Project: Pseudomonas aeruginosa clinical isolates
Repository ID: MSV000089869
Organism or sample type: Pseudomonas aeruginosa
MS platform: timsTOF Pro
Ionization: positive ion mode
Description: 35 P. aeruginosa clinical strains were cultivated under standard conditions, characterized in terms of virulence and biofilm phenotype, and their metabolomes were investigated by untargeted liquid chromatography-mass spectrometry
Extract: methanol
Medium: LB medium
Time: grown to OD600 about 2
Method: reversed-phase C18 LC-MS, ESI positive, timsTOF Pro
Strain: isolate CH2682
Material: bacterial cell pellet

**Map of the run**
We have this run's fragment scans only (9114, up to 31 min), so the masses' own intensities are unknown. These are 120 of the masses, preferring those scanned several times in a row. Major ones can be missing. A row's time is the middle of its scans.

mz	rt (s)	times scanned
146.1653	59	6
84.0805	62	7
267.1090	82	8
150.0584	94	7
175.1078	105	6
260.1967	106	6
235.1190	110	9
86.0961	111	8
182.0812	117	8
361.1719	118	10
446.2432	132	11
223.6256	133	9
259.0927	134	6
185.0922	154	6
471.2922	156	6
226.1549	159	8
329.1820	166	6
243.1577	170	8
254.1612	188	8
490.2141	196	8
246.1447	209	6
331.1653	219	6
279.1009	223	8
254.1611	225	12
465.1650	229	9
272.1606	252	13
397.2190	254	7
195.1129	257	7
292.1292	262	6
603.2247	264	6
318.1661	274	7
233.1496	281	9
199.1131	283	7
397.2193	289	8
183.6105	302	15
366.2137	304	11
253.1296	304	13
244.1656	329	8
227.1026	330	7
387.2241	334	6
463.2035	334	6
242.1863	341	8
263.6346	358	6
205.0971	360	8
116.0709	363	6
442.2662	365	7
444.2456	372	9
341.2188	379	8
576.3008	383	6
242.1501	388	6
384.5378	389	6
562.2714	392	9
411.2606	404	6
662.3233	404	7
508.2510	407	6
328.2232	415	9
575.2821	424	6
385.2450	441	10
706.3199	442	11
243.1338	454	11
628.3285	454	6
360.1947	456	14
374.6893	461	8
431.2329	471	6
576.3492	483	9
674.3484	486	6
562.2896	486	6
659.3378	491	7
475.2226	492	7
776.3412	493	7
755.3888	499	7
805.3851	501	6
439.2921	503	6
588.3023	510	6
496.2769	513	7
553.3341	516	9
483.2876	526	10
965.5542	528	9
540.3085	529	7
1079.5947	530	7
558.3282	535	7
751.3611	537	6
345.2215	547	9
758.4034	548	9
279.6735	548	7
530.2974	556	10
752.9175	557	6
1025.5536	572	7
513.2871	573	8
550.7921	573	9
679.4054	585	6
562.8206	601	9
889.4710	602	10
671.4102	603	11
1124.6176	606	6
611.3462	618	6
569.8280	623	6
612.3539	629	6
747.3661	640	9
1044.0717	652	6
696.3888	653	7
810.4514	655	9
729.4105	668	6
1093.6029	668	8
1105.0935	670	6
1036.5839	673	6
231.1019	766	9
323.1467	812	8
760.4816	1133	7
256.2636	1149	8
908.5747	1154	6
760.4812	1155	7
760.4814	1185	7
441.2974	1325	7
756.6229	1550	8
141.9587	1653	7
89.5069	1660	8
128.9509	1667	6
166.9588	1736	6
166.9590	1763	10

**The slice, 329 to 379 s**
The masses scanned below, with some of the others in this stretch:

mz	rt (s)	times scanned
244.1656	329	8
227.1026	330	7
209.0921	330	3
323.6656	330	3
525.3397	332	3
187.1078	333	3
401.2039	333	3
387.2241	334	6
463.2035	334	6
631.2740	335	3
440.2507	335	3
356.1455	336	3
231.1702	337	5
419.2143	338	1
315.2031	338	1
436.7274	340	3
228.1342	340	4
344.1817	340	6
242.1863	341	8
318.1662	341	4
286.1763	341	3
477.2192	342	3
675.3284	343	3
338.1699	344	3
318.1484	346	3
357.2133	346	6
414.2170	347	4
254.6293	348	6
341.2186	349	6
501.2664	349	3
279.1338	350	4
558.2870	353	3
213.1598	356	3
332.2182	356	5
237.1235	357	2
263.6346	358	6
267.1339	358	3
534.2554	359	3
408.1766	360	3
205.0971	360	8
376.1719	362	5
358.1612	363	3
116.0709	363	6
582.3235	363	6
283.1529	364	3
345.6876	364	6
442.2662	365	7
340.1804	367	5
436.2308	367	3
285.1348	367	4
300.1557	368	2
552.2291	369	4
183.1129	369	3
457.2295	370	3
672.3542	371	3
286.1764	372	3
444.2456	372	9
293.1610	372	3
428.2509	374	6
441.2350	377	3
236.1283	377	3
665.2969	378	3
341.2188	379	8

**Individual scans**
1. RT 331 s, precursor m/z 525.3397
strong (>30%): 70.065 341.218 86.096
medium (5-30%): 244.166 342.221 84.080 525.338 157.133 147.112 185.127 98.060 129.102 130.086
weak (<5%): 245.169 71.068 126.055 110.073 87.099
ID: Likely formula C25H44N6O6 ([M+H]+, ion C25H45N6O6+). (p = 0.98).
Ranked candidates for C25H44N6O6 [M+H]+:
- CCC(C)C(NC(=O)C(C)N)C(=O)N1CCCC1C(=O)N1CCCC1C(=O)NC(CCCCN)C(=O)O (in silico): 15%
- CC(C)CC(NC(=O)C(C)N)C(=O)N1CCCC1C(=O)N1CCCC1C(=O)NC(CCCCN)C(=O)O (in silico): 9%
- something else: 76%
Peak formulas, by exact mass:
- m/z 525.338 C25H45N6O6+ precursor
- m/z 341.218 C16H29N4O4+
- m/z 244.166 C11H22N3O3+
- m/z 157.133 C8H17N2O+
- m/z 147.112 C6H15N2O2+
- m/z 130.086 C6H12NO2+
- m/z 129.102 C6H13N2O+
- m/z 98.060 C5H8NO+
- m/z 86.096 C5H12N+
- m/z 84.080 C5H10N+
- m/z 70.065 C4H8N+

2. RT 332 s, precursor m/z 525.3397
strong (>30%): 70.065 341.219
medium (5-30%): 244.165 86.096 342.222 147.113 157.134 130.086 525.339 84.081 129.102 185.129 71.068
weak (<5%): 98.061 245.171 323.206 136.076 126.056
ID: Likely formula C25H44N6O6 ([M+H]+, ion C25H45N6O6+). (p = 0.98). Likely class: Polypeptides.
Ranked candidates for C25H44N6O6 [M+H]+:
- CCC(C)C(NC(=O)C(C)N)C(=O)N1CCCC1C(=O)N1CCCC1C(=O)NC(CCCCN)C(=O)O (in silico): 15%
- CC(C)CC(NC(=O)C(C)N)C(=O)N1CCCC1C(=O)N1CCCC1C(=O)NC(CCCCN)C(=O)O (in silico): 9%
- something else: 76%
Peak formulas, by exact mass:
- m/z 525.339 C25H45N6O6+ precursor
- m/z 341.219 C16H29N4O4+
- m/z 244.165 C11H22N3O3+
- m/z 185.129 C9H17N2O2+
- m/z 157.134 C8H17N2O+
- m/z 147.113 C6H15N2O2+
- m/z 130.086 C6H12NO2+
- m/z 129.102 C6H13N2O+
- m/z 98.061 C5H8NO+
- m/z 86.096 C5H12N+
- m/z 84.081 C5H10N+
- m/z 70.065 C4H8N+

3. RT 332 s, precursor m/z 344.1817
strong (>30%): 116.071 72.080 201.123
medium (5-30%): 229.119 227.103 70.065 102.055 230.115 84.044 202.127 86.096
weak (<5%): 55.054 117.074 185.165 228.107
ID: Likely formula C15H25N3O6 ([M+H]+, ion C15H26N3O6+). (p = 1.00).
Ranked candidates for C15H25N3O6 [M+H]+:
- Val-Glu-Pro, CC(C)C(N)C(=O)NC(CCC(=O)O)C(=O)N1CCCC1C(=O)O: 38%
- Glu-Val-Pro, CC(C)C(NC(=O)C(N)CCC(=O)O)C(=O)N1CCCC1C(=O)O: 11%
- something else: 51%
Peak formulas, by exact mass:
- m/z 229.119 C10H17N2O4+
- m/z 227.103 C10H15N2O4+
- m/z 201.123 C9H17N2O3+
- m/z 116.071 C5H10NO2+
- m/z 102.055 C4H8NO2+
- m/z 86.096 C5H12N+
- m/z 84.044 C4H6NO+
- m/z 72.080 C4H10N+
- m/z 70.065 C4H8N+
- m/z 55.054 C4H7+

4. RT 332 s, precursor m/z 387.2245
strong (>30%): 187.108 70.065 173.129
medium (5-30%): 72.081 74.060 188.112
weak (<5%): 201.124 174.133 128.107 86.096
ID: Likely formula C17H30N4O6 ([M+H]+, ion C17H31N4O6+). (p = 0.99).
Ranked candidates for C17H30N4O6 [M+H]+:
- CC(NC(=O)C1CCCN1C(=O)C(NC(=O)C(N)C(C)O)C(C)C)C(=O)O (in silico): 21%
- something else: 79%
Peak formulas, by exact mass:
- m/z 201.124 C9H17N2O3+
- m/z 187.108 C8H15N2O3+
- m/z 173.129 C8H17N2O2+
- m/z 74.060 C3H8NO+
- m/z 72.081 C4H10N+
- m/z 70.065 C4H8N+

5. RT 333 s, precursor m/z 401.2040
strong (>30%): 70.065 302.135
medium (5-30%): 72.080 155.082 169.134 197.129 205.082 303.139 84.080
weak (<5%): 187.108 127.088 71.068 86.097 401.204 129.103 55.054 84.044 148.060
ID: Likely formula C17H28N4O7 ([M+H]+, ion C17H29N4O7+). (p = 1.00).
Ranked candidates for C17H28N4O7 [M+H]+:
- CC(C)C(N)C(=O)N1CCCC1C(=O)NCC(=O)NC(CCC(=O)O)C(=O)O (in silico): 20%
- something else: 80%
Peak formulas, by exact mass:
- m/z 401.204 C17H29N4O7+ precursor
- m/z 302.135 C12H20N3O6+
- m/z 205.082 C7H13N2O5+
- m/z 197.129 C10H17N2O2+
- m/z 187.108 C8H15N2O3+
- m/z 169.134 C9H17N2O+
- m/z 155.082 C7H11N2O2+
- m/z 127.088 C6H11N2O+
- m/z 84.080 C5H10N+
- m/z 72.080 C4H10N+
- m/z 70.065 C4H8N+

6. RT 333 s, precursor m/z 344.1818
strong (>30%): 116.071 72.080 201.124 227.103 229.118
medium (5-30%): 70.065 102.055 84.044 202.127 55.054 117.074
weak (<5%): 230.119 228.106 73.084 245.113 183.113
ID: Likely formula C15H25N3O6 ([M+H]+, ion C15H26N3O6+). (p = 1.00). Likely class: Carboxylic acids and derivatives.
Ranked candidates for C15H25N3O6 [M+H]+:
- Val-Glu-Pro, CC(C)C(N)C(=O)NC(CCC(=O)O)C(=O)N1CCCC1C(=O)O: 38%
- Glu-Val-Pro, CC(C)C(NC(=O)C(N)CCC(=O)O)C(=O)N1CCCC1C(=O)O: 11%
- something else: 51%
Peak formulas, by exact mass:
- m/z 229.118 C10H17N2O4+
- m/z 227.103 C10H15N2O4+
- m/z 201.124 C9H17N2O3+
- m/z 116.071 C5H10NO2+
- m/z 102.055 C4H8NO2+
- m/z 84.044 C4H6NO+
- m/z 72.080 C4H10N+
- m/z 70.065 C4H8N+
- m/z 55.054 C4H7+

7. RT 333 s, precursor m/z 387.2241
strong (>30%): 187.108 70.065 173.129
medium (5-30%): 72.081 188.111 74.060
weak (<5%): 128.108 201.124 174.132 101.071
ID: Likely formula C17H30N4O6 ([M+H]+, ion C17H31N4O6+). (p = 1.00).
Ranked candidates for C17H30N4O6 [M+H]+:
- CC(NC(=O)C1CCCN1C(=O)C(NC(=O)C(N)C(C)O)C(C)C)C(=O)O (in silico): 21%
- something else: 79%
Peak formulas, by exact mass:
- m/z 187.108 C8H15N2O3+
- m/z 173.129 C8H17N2O2+
- m/z 74.060 C3H8NO+
- m/z 72.081 C4H10N+
- m/z 70.065 C4H8N+

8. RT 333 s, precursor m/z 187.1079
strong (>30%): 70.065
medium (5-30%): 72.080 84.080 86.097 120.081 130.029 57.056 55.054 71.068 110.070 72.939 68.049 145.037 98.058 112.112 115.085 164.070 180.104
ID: Likely formula C8H14N2O3 ([M+H]+, ion C8H15N2O3+). (p = 0.90).
Ranked candidates for C8H14N2O3 [M+H]+:
- Alanyl-proline, CC(N)C(=O)N1CCCC1C(=O)O: 7%
- H-pro-ala-oh, CC(NC(=O)C1CCCN1)C(=O)O: 5%
- Methyl prolylglycinate, COC(=O)CNC(=O)C1CCCN1: 3%
- something else: 85%
Peak formulas, by exact mass:
- m/z 112.112 C7H14N+
- m/z 86.097 C5H12N+
- m/z 84.080 C5H10N+
- m/z 72.080 C4H10N+
- m/z 70.065 C4H8N+
- m/z 68.049 C4H6N+
- m/z 55.054 C4H7+

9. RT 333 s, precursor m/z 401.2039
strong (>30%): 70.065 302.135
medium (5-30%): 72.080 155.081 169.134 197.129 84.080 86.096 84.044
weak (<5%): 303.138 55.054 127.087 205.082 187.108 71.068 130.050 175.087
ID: Likely formula C17H28N4O7 ([M+H]+, ion C17H29N4O7+). (p = 1.00).
Ranked candidates for C17H28N4O7 [M+H]+:
- CC(C)C(N)C(=O)N1CCCC1C(=O)NCC(=O)NC(CCC(=O)O)C(=O)O (in silico): 20%
- something else: 80%
Peak formulas, by exact mass:
- m/z 302.135 C12H20N3O6+
- m/z 197.129 C10H17N2O2+
- m/z 169.134 C9H17N2O+
- m/z 155.081 C7H11N2O2+
- m/z 86.096 C5H12N+
- m/z 84.080 C5H10N+
- m/z 84.044 C4H6NO+
- m/z 72.080 C4H10N+
- m/z 70.065 C4H8N+

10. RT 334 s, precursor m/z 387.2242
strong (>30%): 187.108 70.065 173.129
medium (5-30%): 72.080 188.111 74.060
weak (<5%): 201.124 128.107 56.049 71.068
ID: Likely formula C17H30N4O6 ([M+H]+, ion C17H31N4O6+). (p = 1.00).
Ranked candidates for C17H30N4O6 [M+H]+:
- CC(NC(=O)C1CCCN1C(=O)C(NC(=O)C(N)C(C)O)C(C)C)C(=O)O (in silico): 21%
- something else: 79%
Peak formulas, by exact mass:
- m/z 201.124 C9H17N2O3+
- m/z 187.108 C8H15N2O3+
- m/z 173.129 C8H17N2O2+
- m/z 74.060 C3H8NO+
- m/z 72.080 C4H10N+
- m/z 70.065 C4H8N+

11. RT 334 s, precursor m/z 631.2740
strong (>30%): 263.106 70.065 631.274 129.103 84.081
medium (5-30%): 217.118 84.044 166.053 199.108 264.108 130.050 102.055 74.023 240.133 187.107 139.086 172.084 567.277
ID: Likely formula C26H42N6O10S ([M+H]+, ion C26H43N6O10S+). (p = 0.91).
Ranked candidates for C26H42N6O10S [M+H]+:
- CS(=O)CCC(NC(=O)C1CCCN1C(=O)C(CCC(=O)O)NC(=O)C(CCCCN)NC(=O)C1CCC(=O)N1)C(=O)O (in silico): 21%
- something else: 79%
Peak formulas, by exact mass:
- m/z 631.274 C26H43N6O10S+ precursor
- m/z 567.277 C25H39N6O9+
- m/z 217.118 C9H17N2O4+
- m/z 199.108 C9H15N2O3+
- m/z 172.084 C5H10N5O2+
- m/z 130.050 C5H8NO3+
- m/z 129.103 C6H13N2O+
- m/z 102.055 C4H8NO2+
- m/z 84.081 C5H10N+
- m/z 84.044 C4H6NO+
- m/z 70.065 C4H8N+

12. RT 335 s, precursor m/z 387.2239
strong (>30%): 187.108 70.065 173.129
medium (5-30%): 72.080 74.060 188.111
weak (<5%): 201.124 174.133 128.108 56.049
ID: Likely formula C17H30N4O6 ([M+H]+, ion C17H31N4O6+). (p = 1.00).
Ranked candidates for C17H30N4O6 [M+H]+:
- CC(NC(=O)C1CCCN1C(=O)C(NC(=O)C(N)C(C)O)C(C)C)C(=O)O (in silico): 21%
- something else: 79%
Peak formulas, by exact mass:
- m/z 187.108 C8H15N2O3+
- m/z 173.129 C8H17N2O2+
- m/z 74.060 C3H8NO+
- m/z 72.080 C4H10N+
- m/z 70.065 C4H8N+

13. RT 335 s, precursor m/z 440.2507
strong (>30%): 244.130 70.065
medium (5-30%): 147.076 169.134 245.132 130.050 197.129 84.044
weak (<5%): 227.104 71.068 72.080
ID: Likely formula C20H33N5O6 ([M+H]+, ion C20H34N5O6+). (p = 0.99). Likely class: Polypeptides.
Ranked candidates for C20H33N5O6 [M+H]+:
- CC(C)C(NC(=O)C1CCCN1)C(=O)N1CCCC1C(=O)NC(CCC(N)=O)C(=O)O (in silico): 22%
- something else: 78%
Peak formulas, by exact mass:
- m/z 244.130 C10H18N3O4+
- m/z 197.129 C10H17N2O2+
- m/z 169.134 C9H17N2O+
- m/z 147.076 C5H11N2O3+
- m/z 130.050 C5H8NO3+
- m/z 84.044 C4H6NO+
- m/z 70.065 C4H8N+

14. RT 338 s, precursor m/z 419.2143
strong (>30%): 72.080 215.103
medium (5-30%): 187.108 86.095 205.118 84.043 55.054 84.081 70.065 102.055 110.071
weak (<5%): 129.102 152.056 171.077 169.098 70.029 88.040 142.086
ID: Likely formula C17H30N4O8 ([M+H]+, ion C17H31N4O8+). (p = 0.98).
Peak formulas, by exact mass:
- m/z 215.103 C9H15N2O4+
- m/z 205.118 C8H17N2O4+
- m/z 187.108 C8H15N2O3+
- m/z 129.102 C6H13N2O+
- m/z 110.071 C5H8N3+
- m/z 102.055 C4H8NO2+
- m/z 84.081 C5H10N+
- m/z 72.080 C4H10N+
- m/z 70.065 C4H8N+
- m/z 55.054 C4H7+

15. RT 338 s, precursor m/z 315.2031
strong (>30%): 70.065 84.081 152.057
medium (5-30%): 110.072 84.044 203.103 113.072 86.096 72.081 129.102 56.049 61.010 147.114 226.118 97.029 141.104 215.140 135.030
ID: Likely formula C14H26N4O4 ([M+H]+, ion C14H27N4O4+). (p = 0.92).
Peak formulas, by exact mass:
- m/z 226.118 C10H16N3O3+
- m/z 215.140 C10H19N2O3+
- m/z 203.103 C8H15N2O4+
- m/z 152.057 C7H8N2O2+•
- m/z 147.114 C6H15N2O2+
- m/z 135.030 C5H3N4O+
- m/z 129.102 C6H13N2O+
- m/z 113.072 C5H9N2O+
- m/z 110.072 C5H8N3+
- m/z 97.029 C5H5O2+
- m/z 86.096 C5H12N+
- m/z 84.081 C5H10N+
- m/z 84.044 C4H6NO+
- m/z 72.081 C4H10N+
- m/z 70.065 C4H8N+
- m/z 56.049 C3H6N+

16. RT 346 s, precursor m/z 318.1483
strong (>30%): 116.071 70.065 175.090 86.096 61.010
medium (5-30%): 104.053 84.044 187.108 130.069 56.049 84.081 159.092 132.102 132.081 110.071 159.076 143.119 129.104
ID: Likely formula C13H23N3O4S ([M+H]+, ion C13H24N3O4S+). (p = 0.95).
Ranked candidates for C13H23N3O4S [M+H]+:
- Met-Ala-Pro, CSCCC(N)C(=O)NC(C)C(=O)N1CCCC1C(=O)O: 43%
- something else: 57%
Peak formulas, by exact mass:
- m/z 187.108 C8H15N2O3+
- m/z 175.090 C7H15N2OS+
- m/z 159.092 C10H11N2+
- m/z 159.076 C6H11N2O3+
- m/z 143.119 C7H15N2O+
- m/z 132.102 C6H14NO2+
- m/z 132.081 C9H10N+
- m/z 130.069 C6H12NS+
- m/z 116.071 C5H10NO2+
- m/z 110.071 C5H8N3+
- m/z 104.053 C4H10NS+
- m/z 86.096 C5H12N+
- m/z 84.081 C5H10N+
- m/z 84.044 C4H6NO+
- m/z 70.065 C4H8N+
- m/z 61.010 C2H5S+
- m/z 56.049 C3H6N+

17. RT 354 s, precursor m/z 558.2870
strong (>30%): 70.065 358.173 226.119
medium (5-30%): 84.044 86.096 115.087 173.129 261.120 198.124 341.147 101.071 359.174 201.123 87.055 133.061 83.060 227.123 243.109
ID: Likely formula C23H39N7O9 ([M+H]+, ion C23H40N7O9+). (p = 1.00). Likely class: Polypeptides.
Ranked candidates for C23H39N7O9 [M+H]+:
- CC(C)CC(NC(=O)C(N)CO)C(=O)N1CCCC1C(=O)NC(CCC(N)=O)C(=O)NC(CC(N)=O)C(=O)O: 11%
- CCC(C)C(NC(=O)C(N)CO)C(=O)N1CCCC1C(=O)NC(CCC(N)=O)C(=O)NC(CC(N)=O)C(=O)O (in silico): 3%
- something else: 86%
Peak formulas, by exact mass:
- m/z 358.173 C14H24N5O6+
- m/z 341.147 C16H23NO7+•
- m/z 261.120 C9H17N4O5+
- m/z 243.109 C9H15N4O4+
- m/z 226.119 C10H16N3O3+
- m/z 201.123 C9H17N2O3+
- m/z 198.124 C9H16N3O2+
- m/z 173.129 C8H17N2O2+
- m/z 133.061 C4H9N2O3+
- m/z 115.087 C5H11N2O+
- m/z 101.071 C4H9N2O+
- m/z 87.055 C3H7N2O+
- m/z 86.096 C5H12N+
- m/z 84.044 C4H6NO+
- m/z 83.060 C4H7N2+
- m/z 70.065 C4H8N+

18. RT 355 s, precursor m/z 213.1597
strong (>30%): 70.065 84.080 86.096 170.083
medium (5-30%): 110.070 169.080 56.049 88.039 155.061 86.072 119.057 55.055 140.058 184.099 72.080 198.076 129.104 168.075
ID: Ion formula C11H21N2O2+; adduct and structure open. (p = 0.95).
Ranked candidates for C11H20N2O2 [M+H]+:
- 1,4'-Bipiperidine-1'-carboxylic acid, O=C(O)N1CCC(N2CCCCC2)CC1: 14%
- something else: 86%
Peak formulas, by exact mass:
- m/z 88.039 C3H6NO2+
- m/z 86.096 C5H12N+
- m/z 84.080 C5H10N+
- m/z 72.080 C4H10N+
- m/z 70.065 C4H8N+
- m/z 56.049 C3H6N+
- m/z 55.055 C4H7+

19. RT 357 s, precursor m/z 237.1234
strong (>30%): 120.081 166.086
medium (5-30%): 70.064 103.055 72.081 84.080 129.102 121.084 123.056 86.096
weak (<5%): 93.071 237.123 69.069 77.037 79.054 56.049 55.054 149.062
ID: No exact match. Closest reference: Glycyl-L-phenylalanine, NCC(=O)NC(Cc1ccccc1)C(=O)O ([M+H]+ 223.1077), shifted by +14.0157 (+CH2). Likely C12H16N2O3, observed as [M+H]+. The formula is firmer than the structure.
Peak formulas, by exact mass:
- m/z 237.123 C12H17N2O3+ precursor
- m/z 166.086 C9H12NO2+
- m/z 129.102 C6H13N2O+
- m/z 120.081 C8H10N+
- m/z 103.055 C8H7+
- m/z 93.071 C7H9+
- m/z 86.096 C5H12N+
- m/z 84.080 C5H10N+
- m/z 79.054 C6H7+
- m/z 72.081 C4H10N+
- m/z 70.064 C4H8N+
- m/z 55.054 C4H7+

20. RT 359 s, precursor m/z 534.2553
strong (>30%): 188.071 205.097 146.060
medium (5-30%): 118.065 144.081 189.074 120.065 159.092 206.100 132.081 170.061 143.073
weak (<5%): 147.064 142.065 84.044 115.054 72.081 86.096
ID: Ion formula C25H36N5O8+; adduct and structure open. (p = 0.90).
Peak formulas, by exact mass:
- m/z 205.097 C11H13N2O2+
- m/z 188.071 C11H10NO2+
- m/z 170.061 C11H8NO+
- m/z 159.092 C10H11N2+
- m/z 146.060 C9H8NO+
- m/z 144.081 C10H10N+
- m/z 132.081 C9H10N+
- m/z 120.065 C4H10NO3+
- m/z 118.065 C8H8N+

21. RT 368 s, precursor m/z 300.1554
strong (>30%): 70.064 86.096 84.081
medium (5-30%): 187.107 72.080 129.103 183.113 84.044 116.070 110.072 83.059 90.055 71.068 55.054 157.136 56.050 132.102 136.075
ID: Ion formula C13H22N3O5+; adduct and structure open. May be an in-source fragment. (p = 0.94).
Peak formulas, by exact mass:
- m/z 187.107 C8H15N2O3+
- m/z 183.113 C9H15N2O2+
- m/z 132.102 C6H14NO2+
- m/z 129.103 C6H13N2O+
- m/z 116.070 C5H10NO2+
- m/z 110.072 C5H8N3+
- m/z 90.055 C3H8NO2+
- m/z 86.096 C5H12N+
- m/z 84.081 C5H10N+
- m/z 84.044 C4H6NO+
- m/z 72.080 C4H10N+
- m/z 70.064 C4H8N+
- m/z 56.050 C3H6N+
- m/z 55.054 C4H7+

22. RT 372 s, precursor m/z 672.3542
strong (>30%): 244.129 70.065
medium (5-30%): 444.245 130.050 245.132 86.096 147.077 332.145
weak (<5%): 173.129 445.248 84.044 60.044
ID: Likely formula C29H49N7O11 ([M+H]+, ion C29H50N7O11+). (p = 0.90).
Peak formulas, by exact mass:
- m/z 332.145 C13H22N3O7+
- m/z 244.129 C10H18N3O4+
- m/z 147.077 C5H11N2O3+
- m/z 130.050 C5H8NO3+
- m/z 86.096 C5H12N+
- m/z 70.065 C4H8N+

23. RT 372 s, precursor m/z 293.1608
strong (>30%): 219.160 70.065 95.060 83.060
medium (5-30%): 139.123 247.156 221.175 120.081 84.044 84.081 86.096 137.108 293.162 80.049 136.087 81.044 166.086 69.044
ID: Ion C14H21N4O3+; neutral C14H20N4O3, RDBE 7; structure open.
Peak formulas, by exact mass:
- m/z 293.162 C14H21N4O3+ precursor
- m/z 247.156 C13H19N4O+
- m/z 221.175 C12H21N4+
- m/z 219.160 C12H19N4+
- m/z 166.086 C9H12NO2+
- m/z 139.123 C8H15N2+
- m/z 137.108 C8H13N2+
- m/z 136.087 C7H10N3+
- m/z 120.081 C8H10N+
- m/z 95.060 C5H7N2+
- m/z 86.096 C5H12N+
- m/z 84.081 C5H10N+
- m/z 84.044 C4H6NO+
- m/z 83.060 C4H7N2+
- m/z 81.044 C4H5N2+
- m/z 80.049 C5H6N+
- m/z 70.065 C4H8N+
- m/z 69.044 C3H5N2+

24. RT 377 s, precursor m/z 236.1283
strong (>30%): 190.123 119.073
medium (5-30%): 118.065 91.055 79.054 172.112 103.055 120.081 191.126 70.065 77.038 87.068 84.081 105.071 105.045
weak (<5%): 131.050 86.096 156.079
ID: Likely formula C13H17NO3 ([M+H]+, ion C13H18NO3+). (p = 0.95).
Ranked candidates for C13H17NO3 [M+H]+:
- CC(=O)C(C)NC(Cc1ccccc1)C(=O)O (in silico): 19%
- something else: 81%
Peak formulas, by exact mass:
- m/z 190.123 C12H16NO+
- m/z 172.112 C12H14N+
- m/z 131.050 C9H7O+
- m/z 120.081 C8H10N+
- m/z 119.073 C8H9N+•
- m/z 118.065 C8H8N+
- m/z 105.071 C8H9+
- m/z 103.055 C8H7+
- m/z 91.055 C7H7+
- m/z 86.096 C5H12N+
- m/z 84.081 C5H10N+
- m/z 79.054 C6H7+
- m/z 77.038 C6H5+
- m/z 70.065 C4H8N+

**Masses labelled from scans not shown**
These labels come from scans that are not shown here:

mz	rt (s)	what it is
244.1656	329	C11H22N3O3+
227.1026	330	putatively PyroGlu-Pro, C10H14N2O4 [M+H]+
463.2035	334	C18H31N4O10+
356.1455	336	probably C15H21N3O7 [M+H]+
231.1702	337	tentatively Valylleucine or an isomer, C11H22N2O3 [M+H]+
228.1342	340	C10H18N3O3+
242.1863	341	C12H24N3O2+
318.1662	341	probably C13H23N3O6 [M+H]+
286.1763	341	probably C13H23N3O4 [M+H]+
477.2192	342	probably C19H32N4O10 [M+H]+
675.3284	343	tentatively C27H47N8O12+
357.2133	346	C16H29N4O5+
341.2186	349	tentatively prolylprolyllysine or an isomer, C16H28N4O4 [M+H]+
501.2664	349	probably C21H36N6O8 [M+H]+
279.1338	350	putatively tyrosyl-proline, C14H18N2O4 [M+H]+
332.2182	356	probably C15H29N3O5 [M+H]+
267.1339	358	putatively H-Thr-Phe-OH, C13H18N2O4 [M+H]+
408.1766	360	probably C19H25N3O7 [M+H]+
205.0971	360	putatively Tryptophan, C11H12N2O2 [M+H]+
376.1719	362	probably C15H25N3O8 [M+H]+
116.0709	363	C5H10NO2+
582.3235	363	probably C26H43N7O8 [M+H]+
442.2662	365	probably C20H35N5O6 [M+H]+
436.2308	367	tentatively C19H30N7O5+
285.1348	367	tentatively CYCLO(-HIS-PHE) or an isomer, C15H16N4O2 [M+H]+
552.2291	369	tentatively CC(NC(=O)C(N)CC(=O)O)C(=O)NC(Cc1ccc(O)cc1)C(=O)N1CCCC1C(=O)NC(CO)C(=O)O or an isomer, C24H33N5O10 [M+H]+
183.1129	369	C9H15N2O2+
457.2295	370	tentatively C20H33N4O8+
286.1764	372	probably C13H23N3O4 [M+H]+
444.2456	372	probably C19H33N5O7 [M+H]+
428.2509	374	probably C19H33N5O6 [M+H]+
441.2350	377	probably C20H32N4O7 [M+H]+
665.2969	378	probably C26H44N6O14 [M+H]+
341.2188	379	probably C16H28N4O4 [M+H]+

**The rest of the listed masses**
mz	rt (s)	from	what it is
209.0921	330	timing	probably [M+H-H2O]+ of the molecule that gives 227.1026 (putatively PyroGlu-Pro)
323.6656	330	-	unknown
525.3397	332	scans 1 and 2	probably C25H44N6O6 [M+H]+
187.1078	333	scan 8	probably C8H14N2O3 [M+H]+
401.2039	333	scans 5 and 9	probably C17H28N4O7 [M+H]+
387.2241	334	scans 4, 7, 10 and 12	probably C17H30N4O6 [M+H]+
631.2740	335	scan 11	probably C26H42N6O10S [M+H]+
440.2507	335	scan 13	probably C20H33N5O6 [M+H]+
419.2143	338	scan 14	probably C17H30N4O8 [M+H]+
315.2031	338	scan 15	probably C14H26N4O4 [M+H]+
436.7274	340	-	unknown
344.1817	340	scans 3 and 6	probably C15H25N3O6 [M+H]+
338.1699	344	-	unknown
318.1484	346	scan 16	probably C13H23N3O4S [M+H]+
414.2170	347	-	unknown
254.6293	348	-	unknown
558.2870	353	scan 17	probably C23H39N7O9 [M+H]+
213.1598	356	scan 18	C11H21N2O2+
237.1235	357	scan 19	probably C12H16N2O3 [M+H]+
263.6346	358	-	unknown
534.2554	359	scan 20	C25H36N5O8+
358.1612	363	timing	probably [M+H-H2O]+ of the molecule that gives 376.1719 (C15H25N3O8)
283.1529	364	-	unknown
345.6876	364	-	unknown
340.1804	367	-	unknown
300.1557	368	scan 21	C13H22N3O5+
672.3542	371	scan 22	probably C29H49N7O11 [M+H]+
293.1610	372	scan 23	C14H21N4O3+
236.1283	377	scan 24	probably C13H17NO3 [M+H]+

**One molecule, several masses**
- At 330 s, 2 masses probably come from one molecule, putatively PyroGlu-Pro (C10H14N2O4): 227.1026 [M+H]+ and 209.0921 [M+H-H2O]+.
- At 362 s, 2 masses probably come from one molecule, C15H25N3O8: 376.1719 [M+H]+ and 358.1612 [M+H-H2O]+.